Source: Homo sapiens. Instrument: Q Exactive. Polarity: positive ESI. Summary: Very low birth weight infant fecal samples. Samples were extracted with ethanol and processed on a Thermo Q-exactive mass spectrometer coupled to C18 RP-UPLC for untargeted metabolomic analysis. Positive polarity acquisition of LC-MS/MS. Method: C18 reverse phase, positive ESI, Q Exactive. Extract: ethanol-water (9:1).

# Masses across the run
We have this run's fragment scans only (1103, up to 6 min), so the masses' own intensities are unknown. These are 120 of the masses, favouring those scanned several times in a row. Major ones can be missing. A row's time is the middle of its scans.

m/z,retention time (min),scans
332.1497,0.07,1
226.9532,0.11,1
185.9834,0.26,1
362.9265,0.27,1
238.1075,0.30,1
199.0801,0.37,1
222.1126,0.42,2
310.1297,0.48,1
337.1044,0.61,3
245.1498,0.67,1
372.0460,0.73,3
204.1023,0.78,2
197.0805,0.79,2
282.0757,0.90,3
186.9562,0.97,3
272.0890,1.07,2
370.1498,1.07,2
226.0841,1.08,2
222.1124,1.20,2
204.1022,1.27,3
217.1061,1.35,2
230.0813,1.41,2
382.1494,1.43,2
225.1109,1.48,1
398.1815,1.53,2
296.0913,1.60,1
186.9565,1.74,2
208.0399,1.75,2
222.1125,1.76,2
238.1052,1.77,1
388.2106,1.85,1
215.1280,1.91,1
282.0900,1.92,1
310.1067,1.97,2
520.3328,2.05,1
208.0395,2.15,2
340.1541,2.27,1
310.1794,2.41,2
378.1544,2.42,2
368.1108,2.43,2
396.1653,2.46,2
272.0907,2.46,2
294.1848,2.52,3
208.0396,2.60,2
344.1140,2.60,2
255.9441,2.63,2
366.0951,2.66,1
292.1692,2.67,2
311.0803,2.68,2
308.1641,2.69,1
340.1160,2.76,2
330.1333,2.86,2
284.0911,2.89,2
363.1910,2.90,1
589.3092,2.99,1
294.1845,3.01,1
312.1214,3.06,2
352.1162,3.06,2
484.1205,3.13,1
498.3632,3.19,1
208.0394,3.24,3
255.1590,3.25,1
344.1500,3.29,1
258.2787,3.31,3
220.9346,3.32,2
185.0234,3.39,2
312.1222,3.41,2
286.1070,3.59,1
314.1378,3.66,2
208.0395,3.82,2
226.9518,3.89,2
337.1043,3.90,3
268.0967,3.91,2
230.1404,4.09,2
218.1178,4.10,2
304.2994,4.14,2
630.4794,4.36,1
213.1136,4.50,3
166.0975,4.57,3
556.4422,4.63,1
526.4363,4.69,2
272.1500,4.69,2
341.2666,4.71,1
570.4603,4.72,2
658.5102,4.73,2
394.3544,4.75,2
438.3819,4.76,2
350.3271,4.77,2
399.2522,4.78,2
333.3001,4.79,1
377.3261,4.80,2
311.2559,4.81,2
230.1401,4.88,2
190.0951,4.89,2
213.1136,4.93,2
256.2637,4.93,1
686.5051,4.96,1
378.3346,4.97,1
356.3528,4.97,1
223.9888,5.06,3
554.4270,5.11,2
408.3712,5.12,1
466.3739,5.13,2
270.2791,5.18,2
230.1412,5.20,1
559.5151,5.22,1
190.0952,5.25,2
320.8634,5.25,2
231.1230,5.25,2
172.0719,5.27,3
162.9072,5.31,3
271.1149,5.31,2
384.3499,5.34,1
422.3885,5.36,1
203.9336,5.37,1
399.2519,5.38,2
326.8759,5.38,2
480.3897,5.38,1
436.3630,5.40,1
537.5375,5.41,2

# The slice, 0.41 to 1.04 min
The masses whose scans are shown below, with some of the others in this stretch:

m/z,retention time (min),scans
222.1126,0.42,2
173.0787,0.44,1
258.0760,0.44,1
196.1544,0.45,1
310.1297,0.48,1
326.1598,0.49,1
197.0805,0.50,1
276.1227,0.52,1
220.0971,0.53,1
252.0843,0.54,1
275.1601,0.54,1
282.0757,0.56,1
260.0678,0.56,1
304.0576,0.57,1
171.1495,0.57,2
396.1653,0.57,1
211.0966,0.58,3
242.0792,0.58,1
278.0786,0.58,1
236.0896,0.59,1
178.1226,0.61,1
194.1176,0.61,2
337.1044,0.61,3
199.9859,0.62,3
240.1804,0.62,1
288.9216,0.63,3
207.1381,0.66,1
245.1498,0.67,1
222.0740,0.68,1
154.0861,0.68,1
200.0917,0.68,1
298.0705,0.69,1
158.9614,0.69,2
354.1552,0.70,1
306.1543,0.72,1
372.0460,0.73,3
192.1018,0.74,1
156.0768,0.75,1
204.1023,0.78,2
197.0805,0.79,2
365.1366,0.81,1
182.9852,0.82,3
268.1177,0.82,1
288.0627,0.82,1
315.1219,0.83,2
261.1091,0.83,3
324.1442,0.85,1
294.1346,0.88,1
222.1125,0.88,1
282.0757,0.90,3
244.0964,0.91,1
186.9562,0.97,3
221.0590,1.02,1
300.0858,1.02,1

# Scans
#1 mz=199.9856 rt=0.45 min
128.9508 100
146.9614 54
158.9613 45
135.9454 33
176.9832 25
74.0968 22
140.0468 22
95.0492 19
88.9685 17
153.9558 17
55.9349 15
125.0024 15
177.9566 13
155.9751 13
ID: Likely inorganic or metal-containing ion. Estimated probability 0.80.

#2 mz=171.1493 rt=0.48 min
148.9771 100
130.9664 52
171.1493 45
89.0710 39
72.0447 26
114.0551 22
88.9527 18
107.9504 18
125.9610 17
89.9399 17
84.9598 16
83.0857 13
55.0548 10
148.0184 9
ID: Best ion formula, uncertain: C9H19N2O+. Some main peaks are unassigned, so the spectrum may be mixed.

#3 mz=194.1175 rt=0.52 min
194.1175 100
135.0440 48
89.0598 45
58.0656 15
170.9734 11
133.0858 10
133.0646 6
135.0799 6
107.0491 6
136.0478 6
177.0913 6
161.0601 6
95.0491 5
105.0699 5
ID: The ion is C11H16NO2+. Estimated probability 0.93.
Peaks:
- 194.1175 = C11H16NO2+ precursor
- 177.0913 = C11H13O2+ loss of NH3
- 135.0799 = C9H11O+ loss of C2H5NO
- 135.0440 = C8H7O2+ loss of C3H9N
- 133.0646 = C9H9O+ loss of C2H7NO
- 107.0491 = C7H7O+ loss of C4H9NO
- 105.0699 = C8H9+ loss of C3H7NO2
- 95.0491 = C6H7O+ loss of C5H9NO
- 58.0656 = C3H8N+
Possible structures for C11H16NO2 [M]+ (probability):
- (4-carboxyphenyl)methyl-trimethylazanium, C[N+](C)(C)Cc1ccc(C(=O)O)cc1, p=0.10
- not listed, p=0.90

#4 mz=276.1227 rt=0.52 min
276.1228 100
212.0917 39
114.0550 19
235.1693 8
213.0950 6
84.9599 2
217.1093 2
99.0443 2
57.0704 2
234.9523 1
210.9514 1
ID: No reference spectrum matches. Candidate ion formulas, none certain: C15H18NO4+, score 0.85. Top candidate: [M+H]+ of C15H17NO4. If C15H18NO4+: assigned product ions: 212.0917 C10H14NO4+, 114.0550 C5H8NO2+, 99.0443 C5H7O2+, 57.0704 C4H9+.

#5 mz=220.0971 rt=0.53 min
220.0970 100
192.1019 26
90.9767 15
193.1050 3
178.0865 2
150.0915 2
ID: Best ion formula, uncertain: C12H14NO3+. Estimated probability 0.83.
Peaks:
- 220.0970 = C12H14NO3+ precursor
- 192.1019 = C11H14NO2+ loss of CO
- 178.0865 = C10H12NO2+ loss of C2H2O
- 150.0915 = C9H12NO+ loss of C3H2O2

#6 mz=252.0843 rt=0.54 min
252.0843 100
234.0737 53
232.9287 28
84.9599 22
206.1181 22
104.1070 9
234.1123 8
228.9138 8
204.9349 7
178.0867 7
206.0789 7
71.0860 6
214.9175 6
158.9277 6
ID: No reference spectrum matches. Formula: undetermined. Losses from the precursor: H2O to 234.0737, CH2O2 to 206.0789. By mass alone: 71.0860 C5H11+.

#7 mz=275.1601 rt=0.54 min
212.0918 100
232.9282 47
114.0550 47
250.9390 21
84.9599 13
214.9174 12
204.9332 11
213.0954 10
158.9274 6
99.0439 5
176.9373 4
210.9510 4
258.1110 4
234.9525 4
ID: Best ion formula, uncertain: C12H23N2O5+. Estimated probability 0.73.
Peaks:
- 212.0918 = C10H14NO4+
- 114.0550 = C5H8NO2+
- 99.0439 = C5H7O2+

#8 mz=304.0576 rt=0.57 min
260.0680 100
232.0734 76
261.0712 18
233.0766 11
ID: Best ion formula, uncertain: C16H11NNaO4+. Estimated probability 0.57.
Peaks:
- 260.0680 = C15H11NNaO2+ loss of CO2
- 232.0734 = C14H11NNaO+ loss of C2O3
Possible structures for C16H11NO4 [M+Na]+ (probability):
- O=C(O)C(=O)N1c2ccccc2CC(=O)c2ccccc21 (in silico), p=0.06
- O=C(O)C(=O)N1c2ccccc2C2OC2c2ccccc21 (in silico), p=0.04
- not listed, p=0.90

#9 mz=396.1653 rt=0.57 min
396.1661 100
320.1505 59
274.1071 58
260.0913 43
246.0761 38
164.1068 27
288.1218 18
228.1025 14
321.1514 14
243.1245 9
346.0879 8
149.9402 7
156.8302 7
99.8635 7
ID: Best ion formula, uncertain: C19H26NO8+. Estimated probability 0.65.
Peaks:
- 396.1661 = C19H26NO8+ precursor
- 320.1505 = C17H22NO5+ loss of C2H4O3
- 288.1218 = C16H18NO4+
- 274.1071 = C15H16NO4+
- 260.0913 = C14H14NO4+
- 246.0761 = C13H12NO4+
- 243.1245 = C15H17NO2+•
- 228.1025 = C14H14NO2+
- 164.1068 = C10H14NO+

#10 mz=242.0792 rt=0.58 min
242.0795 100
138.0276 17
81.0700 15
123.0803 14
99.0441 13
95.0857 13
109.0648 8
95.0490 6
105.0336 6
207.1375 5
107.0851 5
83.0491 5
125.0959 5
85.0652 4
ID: Best ion formula, uncertain: C12H13NNaO3+. This scan alone may not settle the call. Estimated probability 0.73.
Peaks:
- 242.0795 = C12H13NNaO3+ precursor
- 123.0803 = C8H11O+
- 109.0648 = C7H9O+
- 107.0851 = C8H11+
- 105.0336 = C7H5O+
- 99.0441 = C5H7O2+
- 95.0857 = C7H11+
- 95.0490 = C6H7O+
- 85.0652 = C5H9O+
- 83.0491 = C5H7O+
- 81.0700 = C6H9+

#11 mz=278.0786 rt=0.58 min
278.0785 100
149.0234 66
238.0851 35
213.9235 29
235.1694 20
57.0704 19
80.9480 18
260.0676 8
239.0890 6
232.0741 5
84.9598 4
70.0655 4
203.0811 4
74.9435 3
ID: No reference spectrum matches. Formula: undetermined. Losses from the precursor: H2O to 260.0676. By mass alone: 70.0655 C4H8N+, 57.0704 C4H9+.

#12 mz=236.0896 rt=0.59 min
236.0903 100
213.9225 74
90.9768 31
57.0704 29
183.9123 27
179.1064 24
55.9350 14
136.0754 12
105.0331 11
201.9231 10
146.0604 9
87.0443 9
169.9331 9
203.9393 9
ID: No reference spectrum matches. Formula: undetermined. By mass alone: 87.0443 C4H7O2+, 57.0704 C4H9+.

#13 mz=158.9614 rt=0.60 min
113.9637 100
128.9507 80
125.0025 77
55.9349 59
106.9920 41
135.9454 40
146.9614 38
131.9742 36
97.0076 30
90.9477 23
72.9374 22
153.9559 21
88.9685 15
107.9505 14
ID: Likely salt cluster ion. Estimated probability 0.80.

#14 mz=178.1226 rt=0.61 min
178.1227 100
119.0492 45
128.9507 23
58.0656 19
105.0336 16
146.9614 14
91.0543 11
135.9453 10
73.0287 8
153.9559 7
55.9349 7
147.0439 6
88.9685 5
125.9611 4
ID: Likely trimethyl(phenacyl)azanium, C[N+](C)(C)CC(=O)c1ccccc1 (C11H16NO, [M]+). Estimated probability 0.75.
Peaks:
- 178.1227 = C11H16NO+ precursor
- 119.0492 = C8H7O+ (piece *CC(=O)c1ccccc1)
- 105.0336 = C7H5O+ benzoyl
- 91.0543 = C7H7+ loss of C4H9NO
- 58.0656 = C3H8N+ dimethyliminium
Possible structures for C11H16NO [M]+ (probability):
- trimethyl(phenacyl)azanium, C[N+](C)(C)CC(=O)c1ccccc1, p=0.75
- not listed, p=0.25

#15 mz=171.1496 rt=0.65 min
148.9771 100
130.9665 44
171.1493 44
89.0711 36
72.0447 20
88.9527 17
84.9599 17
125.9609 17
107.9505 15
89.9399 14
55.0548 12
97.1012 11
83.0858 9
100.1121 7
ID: Best ion formula, uncertain: C9H19N2O+. Some main peaks are unassigned, so the spectrum may be mixed.

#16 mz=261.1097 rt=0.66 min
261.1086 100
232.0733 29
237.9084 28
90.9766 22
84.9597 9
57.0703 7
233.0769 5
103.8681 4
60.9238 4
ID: Likely inorganic or metal-containing ion. This scan alone may not settle the call. Estimated probability 0.77.

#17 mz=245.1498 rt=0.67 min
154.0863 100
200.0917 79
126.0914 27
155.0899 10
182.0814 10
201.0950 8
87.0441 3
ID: The ion is C11H21N2O4+. Estimated probability 0.99.
Peaks:
- 200.0917 = C9H14NO4+ loss of C2H7N
- 182.0814 = C9H12NO3+
- 154.0863 = C8H12NO2+ loss of C3H9NO2
- 126.0914 = C7H12NO+

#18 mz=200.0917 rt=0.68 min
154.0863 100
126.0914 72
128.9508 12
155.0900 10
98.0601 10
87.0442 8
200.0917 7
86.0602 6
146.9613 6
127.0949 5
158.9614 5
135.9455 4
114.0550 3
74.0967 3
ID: Best ion formula, uncertain: C9H14NO4+. Estimated probability 0.80.
Peaks:
- 200.0917 = C9H14NO4+ precursor
- 154.0863 = C8H12NO2+ loss of CH2O2
- 126.0914 = C7H12NO+ loss of C2H2O3
- 98.0601 = C5H8NO+
- 87.0442 = C4H7O2+
- 86.0602 = C4H8NO+

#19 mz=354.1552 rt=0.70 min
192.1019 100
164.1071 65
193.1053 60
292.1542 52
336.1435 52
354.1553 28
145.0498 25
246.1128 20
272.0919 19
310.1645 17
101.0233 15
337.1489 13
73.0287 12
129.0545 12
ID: C17H24NO7+; most likely C17H23NO7 as [M+H]+. No structure assigned. Estimated probability 0.97.
Peaks:
- 354.1553 = C17H24NO7+ precursor
- 336.1435 = C17H22NO6+ loss of H2O
- 310.1645 = C16H24NO5+ loss of CO2
- 292.1542 = C16H22NO4+ loss of CH2O3
- 272.0919 = C15H14NO4+
- 246.1128 = C14H16NO3+
- 192.1019 = C11H14NO2+
- 164.1071 = C10H14NO+
- 145.0498 = C6H9O4+
- 129.0545 = C6H9O3+
- 101.0233 = C4H5O3+
- 73.0287 = C3H5O2+

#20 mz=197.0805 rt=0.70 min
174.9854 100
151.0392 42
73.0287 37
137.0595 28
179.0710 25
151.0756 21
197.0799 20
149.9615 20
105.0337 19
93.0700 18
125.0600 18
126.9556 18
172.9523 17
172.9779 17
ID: C10H13O4+; most likely C10H12O4 as [M+H]+. No structure assigned. Estimated probability 0.89.
Peaks:
- 197.0799 = C10H13O4+ precursor
- 179.0710 = C10H11O3+ loss of H2O
- 151.0756 = C9H11O2+ loss of CH2O2
- 151.0392 = C8H7O3+ loss of C2H6O
- 137.0595 = C8H9O2+ loss of C2H4O2
- 125.0600 = C7H9O2+ loss of C3H4O2
- 105.0337 = C7H5O+ loss of C3H8O3
- 93.0700 = C7H9+
- 73.0287 = C3H5O2+

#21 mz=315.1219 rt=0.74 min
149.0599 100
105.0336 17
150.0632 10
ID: Likely Diethylene glycol dibenzoate, O=C(OCCOCCOC(=O)c1ccccc1)c1ccccc1 (C18H18O5, [M+H]+). Estimated probability 0.84.
Peaks:
- 149.0599 = C9H9O2+ (piece *CCOC(=O)c1ccccc1)
- 105.0336 = C7H5O+ benzoyl
Possible structures for C18H18O5 [M+H]+ (probability):
- Diethylene glycol dibenzoate, O=C(OCCOCCOC(=O)c1ccccc1)c1ccccc1, p=0.84
- not listed, p=0.16

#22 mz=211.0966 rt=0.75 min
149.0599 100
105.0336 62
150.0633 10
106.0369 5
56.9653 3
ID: Tentatively 2-(2-Hydroxyethoxy)ethyl benzoate, O=C(OCCOCCO)c1ccccc1 (C11H14O4, [M+H]+). Estimated probability 0.62.
Peaks:
- 149.0599 = C9H9O2+ loss of C2H6O2
- 105.0336 = C7H5O+
Possible structures for C11H14O4 [M+H]+ (probability):
- 2-(2-Hydroxyethoxy)ethyl benzoate, O=C(OCCOCCO)c1ccccc1, p=0.62
- not listed, p=0.38

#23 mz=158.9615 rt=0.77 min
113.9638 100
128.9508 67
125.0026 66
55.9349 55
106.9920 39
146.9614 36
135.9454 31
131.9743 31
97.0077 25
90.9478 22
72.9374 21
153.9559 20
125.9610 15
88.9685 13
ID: Likely salt cluster ion. Estimated probability 0.80.

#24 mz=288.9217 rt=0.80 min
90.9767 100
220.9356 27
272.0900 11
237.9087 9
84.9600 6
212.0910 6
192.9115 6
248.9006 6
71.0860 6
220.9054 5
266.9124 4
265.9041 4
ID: Likely inorganic or metal-containing ion. Estimated probability 0.80.

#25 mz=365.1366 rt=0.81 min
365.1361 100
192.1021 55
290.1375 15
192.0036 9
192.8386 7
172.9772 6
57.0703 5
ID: The ion is C20H22NaO5+. This ion alone may not settle the call.

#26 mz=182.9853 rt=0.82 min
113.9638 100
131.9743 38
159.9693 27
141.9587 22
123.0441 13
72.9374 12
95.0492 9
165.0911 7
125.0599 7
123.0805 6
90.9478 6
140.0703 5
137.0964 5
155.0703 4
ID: Likely inorganic or metal-containing ion. Estimated probability 0.80.

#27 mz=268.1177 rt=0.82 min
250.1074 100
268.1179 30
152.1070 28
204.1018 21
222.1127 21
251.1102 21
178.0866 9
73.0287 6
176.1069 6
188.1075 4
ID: C13H18NO5+; most likely C13H17NO5 as [M+H]+. No structure assigned. Estimated probability 0.89.
Peaks:
- 268.1179 = C13H18NO5+ precursor
- 250.1074 = C13H16NO4+ loss of H2O
- 222.1127 = C12H16NO3+ loss of CH2O2
- 204.1018 = C12H14NO2+ loss of CH2O2 + H2O
- 188.1075 = C12H14NO+ loss of CH4O4
- 178.0866 = C10H12NO2+ loss of C3H6O3
- 176.1069 = C11H14NO+ loss of C2H4O4
- 152.1070 = C9H14NO+
- 73.0287 = C3H5O2+

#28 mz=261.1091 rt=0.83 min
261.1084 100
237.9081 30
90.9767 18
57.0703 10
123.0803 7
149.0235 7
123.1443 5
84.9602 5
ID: The ion is C13H18NaO4+. This ion alone may not settle the call.

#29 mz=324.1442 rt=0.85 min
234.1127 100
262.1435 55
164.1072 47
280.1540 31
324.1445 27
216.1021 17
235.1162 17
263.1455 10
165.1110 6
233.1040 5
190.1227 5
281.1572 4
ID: Best ion formula, uncertain: C16H22NO6+. Estimated probability 0.63.
Peaks:
- 324.1445 = C16H22NO6+ precursor
- 280.1540 = C15H22NO4+ loss of CO2
- 262.1435 = C15H20NO3+ loss of CH2O3
- 234.1127 = C13H16NO3+ loss of C3H6O3
- 216.1021 = C13H14NO2+
- 190.1227 = C12H16NO+
- 164.1072 = C10H14NO+

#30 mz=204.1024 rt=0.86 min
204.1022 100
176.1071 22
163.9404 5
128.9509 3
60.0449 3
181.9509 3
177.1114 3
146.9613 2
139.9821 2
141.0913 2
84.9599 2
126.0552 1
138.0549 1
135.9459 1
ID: Best ion formula, uncertain: C12H14NO2+. Estimated probability 0.67.
Peaks:
- 204.1022 = C12H14NO2+ precursor
- 176.1071 = C11H14NO+ loss of CO
- 138.0549 = C7H8NO2+ loss of C5H6
- 126.0552 = C6H8NO2+ loss of C6H6
- 60.0449 = C2H6NO+

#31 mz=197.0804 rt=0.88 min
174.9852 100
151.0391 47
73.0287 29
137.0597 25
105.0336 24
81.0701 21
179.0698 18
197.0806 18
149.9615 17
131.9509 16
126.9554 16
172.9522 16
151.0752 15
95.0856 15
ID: Best ion formula, uncertain: C10H13O4+. Estimated probability 0.55.
Peaks:
- 197.0806 = C10H13O4+ precursor
- 179.0698 = C10H11O3+ loss of H2O
- 151.0752 = C9H11O2+ loss of CH2O2
- 151.0391 = C8H7O3+ loss of C2H6O
- 137.0597 = C8H9O2+ loss of C2H4O2
- 105.0336 = C7H5O+ loss of C3H8O3
- 95.0856 = C7H11+
- 81.0701 = C6H9+
- 73.0287 = C3H5O2+

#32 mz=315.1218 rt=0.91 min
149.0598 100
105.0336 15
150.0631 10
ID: Likely Diethylene glycol dibenzoate, O=C(OCCOCCOC(=O)c1ccccc1)c1ccccc1 (C18H18O5, [M+H]+). Estimated probability 0.84.
Peaks:
- 149.0598 = C9H9O2+ (piece *CCOC(=O)c1ccccc1)
- 105.0336 = C7H5O+ benzoyl
Possible structures for C18H18O5 [M+H]+ (probability):
- Diethylene glycol dibenzoate, O=C(OCCOCCOC(=O)c1ccccc1)c1ccccc1, p=0.84
- not listed, p=0.16

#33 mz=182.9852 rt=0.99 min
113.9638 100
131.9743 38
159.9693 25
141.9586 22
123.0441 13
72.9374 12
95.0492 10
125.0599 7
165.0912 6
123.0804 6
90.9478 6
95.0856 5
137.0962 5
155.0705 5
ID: Likely iron adduct ion: FeC5H7N2O2+. This scan alone may not settle the call. Estimated probability 0.92.

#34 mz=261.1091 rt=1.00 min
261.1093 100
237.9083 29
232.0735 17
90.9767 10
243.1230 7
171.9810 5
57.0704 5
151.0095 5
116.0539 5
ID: Likely inorganic or metal-containing ion. This scan alone may not settle the call. Estimated probability 0.77.

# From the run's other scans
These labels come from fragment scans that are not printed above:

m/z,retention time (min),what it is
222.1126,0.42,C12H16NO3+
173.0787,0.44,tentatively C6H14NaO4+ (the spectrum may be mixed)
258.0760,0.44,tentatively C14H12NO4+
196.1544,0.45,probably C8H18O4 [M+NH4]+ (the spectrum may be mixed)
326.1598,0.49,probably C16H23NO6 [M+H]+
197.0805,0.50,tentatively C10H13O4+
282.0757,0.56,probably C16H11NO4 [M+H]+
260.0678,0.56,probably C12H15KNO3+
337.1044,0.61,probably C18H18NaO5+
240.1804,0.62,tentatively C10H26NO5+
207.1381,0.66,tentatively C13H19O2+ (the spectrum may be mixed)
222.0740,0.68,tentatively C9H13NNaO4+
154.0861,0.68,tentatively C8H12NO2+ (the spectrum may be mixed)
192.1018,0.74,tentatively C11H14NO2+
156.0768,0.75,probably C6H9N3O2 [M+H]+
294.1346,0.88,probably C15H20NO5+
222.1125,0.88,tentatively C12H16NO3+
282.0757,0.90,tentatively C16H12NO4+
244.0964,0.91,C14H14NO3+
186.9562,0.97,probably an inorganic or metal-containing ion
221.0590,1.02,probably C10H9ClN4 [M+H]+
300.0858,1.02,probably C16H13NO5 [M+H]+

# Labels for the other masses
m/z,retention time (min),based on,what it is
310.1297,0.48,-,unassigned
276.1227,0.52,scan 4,unassigned
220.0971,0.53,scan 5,tentatively C12H14NO3+
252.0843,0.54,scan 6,unassigned
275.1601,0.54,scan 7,tentatively C12H23N2O5+
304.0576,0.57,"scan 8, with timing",probably [M+Na]+ of the molecule that gives 282.0757 (C16H11NO4)
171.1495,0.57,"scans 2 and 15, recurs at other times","tentatively C9H19N2O+ (the spectrum may be mixed) (perhaps background, or a peak's tail)"
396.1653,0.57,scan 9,tentatively C19H26NO8+
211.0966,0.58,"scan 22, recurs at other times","tentatively 2-(2-Hydroxyethoxy)ethyl benzoate, C11H14O4 [M+H]+, usually a lab contaminant (perhaps background, or a peak's tail)"
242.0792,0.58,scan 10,tentatively C12H13NNaO3+
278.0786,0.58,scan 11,unassigned
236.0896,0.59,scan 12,unassigned
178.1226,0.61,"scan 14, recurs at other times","likely trimethyl(phenacyl)azanium, C11H16NO [M]+ (perhaps background, or a peak's tail)"
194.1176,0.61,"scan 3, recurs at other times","C11H16NO2+ (perhaps background, or a peak's tail)"
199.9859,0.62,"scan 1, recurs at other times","probably an inorganic or metal-containing ion (perhaps background, or a peak's tail)"
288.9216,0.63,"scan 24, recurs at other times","probably an inorganic or metal-containing ion (perhaps background, or a peak's tail)"
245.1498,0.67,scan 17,C11H21N2O4+
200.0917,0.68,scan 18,tentatively C9H14NO4+
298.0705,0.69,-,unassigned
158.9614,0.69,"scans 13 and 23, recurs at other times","probably a salt cluster ion (perhaps background, or a peak's tail)"
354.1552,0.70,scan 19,probably C17H23NO7 [M+H]+
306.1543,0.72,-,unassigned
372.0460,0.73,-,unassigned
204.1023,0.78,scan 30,tentatively C12H14NO2+
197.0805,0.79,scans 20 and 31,probably C10H12O4 [M+H]+
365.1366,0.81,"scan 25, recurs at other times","probably C20H22NaO5+ (perhaps background, or a peak's tail)"
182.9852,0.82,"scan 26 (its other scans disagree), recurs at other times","probably an inorganic or metal-containing ion (perhaps background, or a peak's tail)"
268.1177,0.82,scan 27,probably C13H17NO5 [M+H]+
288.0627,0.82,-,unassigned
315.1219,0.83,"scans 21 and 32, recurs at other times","likely Diethylene glycol dibenzoate, C18H18O5 [M+H]+, usually a lab contaminant (perhaps background, or a peak's tail)"
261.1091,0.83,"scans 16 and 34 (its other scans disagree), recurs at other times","probably an inorganic or metal-containing ion (perhaps background, or a peak's tail)"
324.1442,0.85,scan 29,tentatively C16H22NO6+

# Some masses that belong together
- At 0.56 min, 2 masses probably come from one molecule, C16H11NO4: 282.0757 [M+H]+ and 304.0576 [M+Na]+.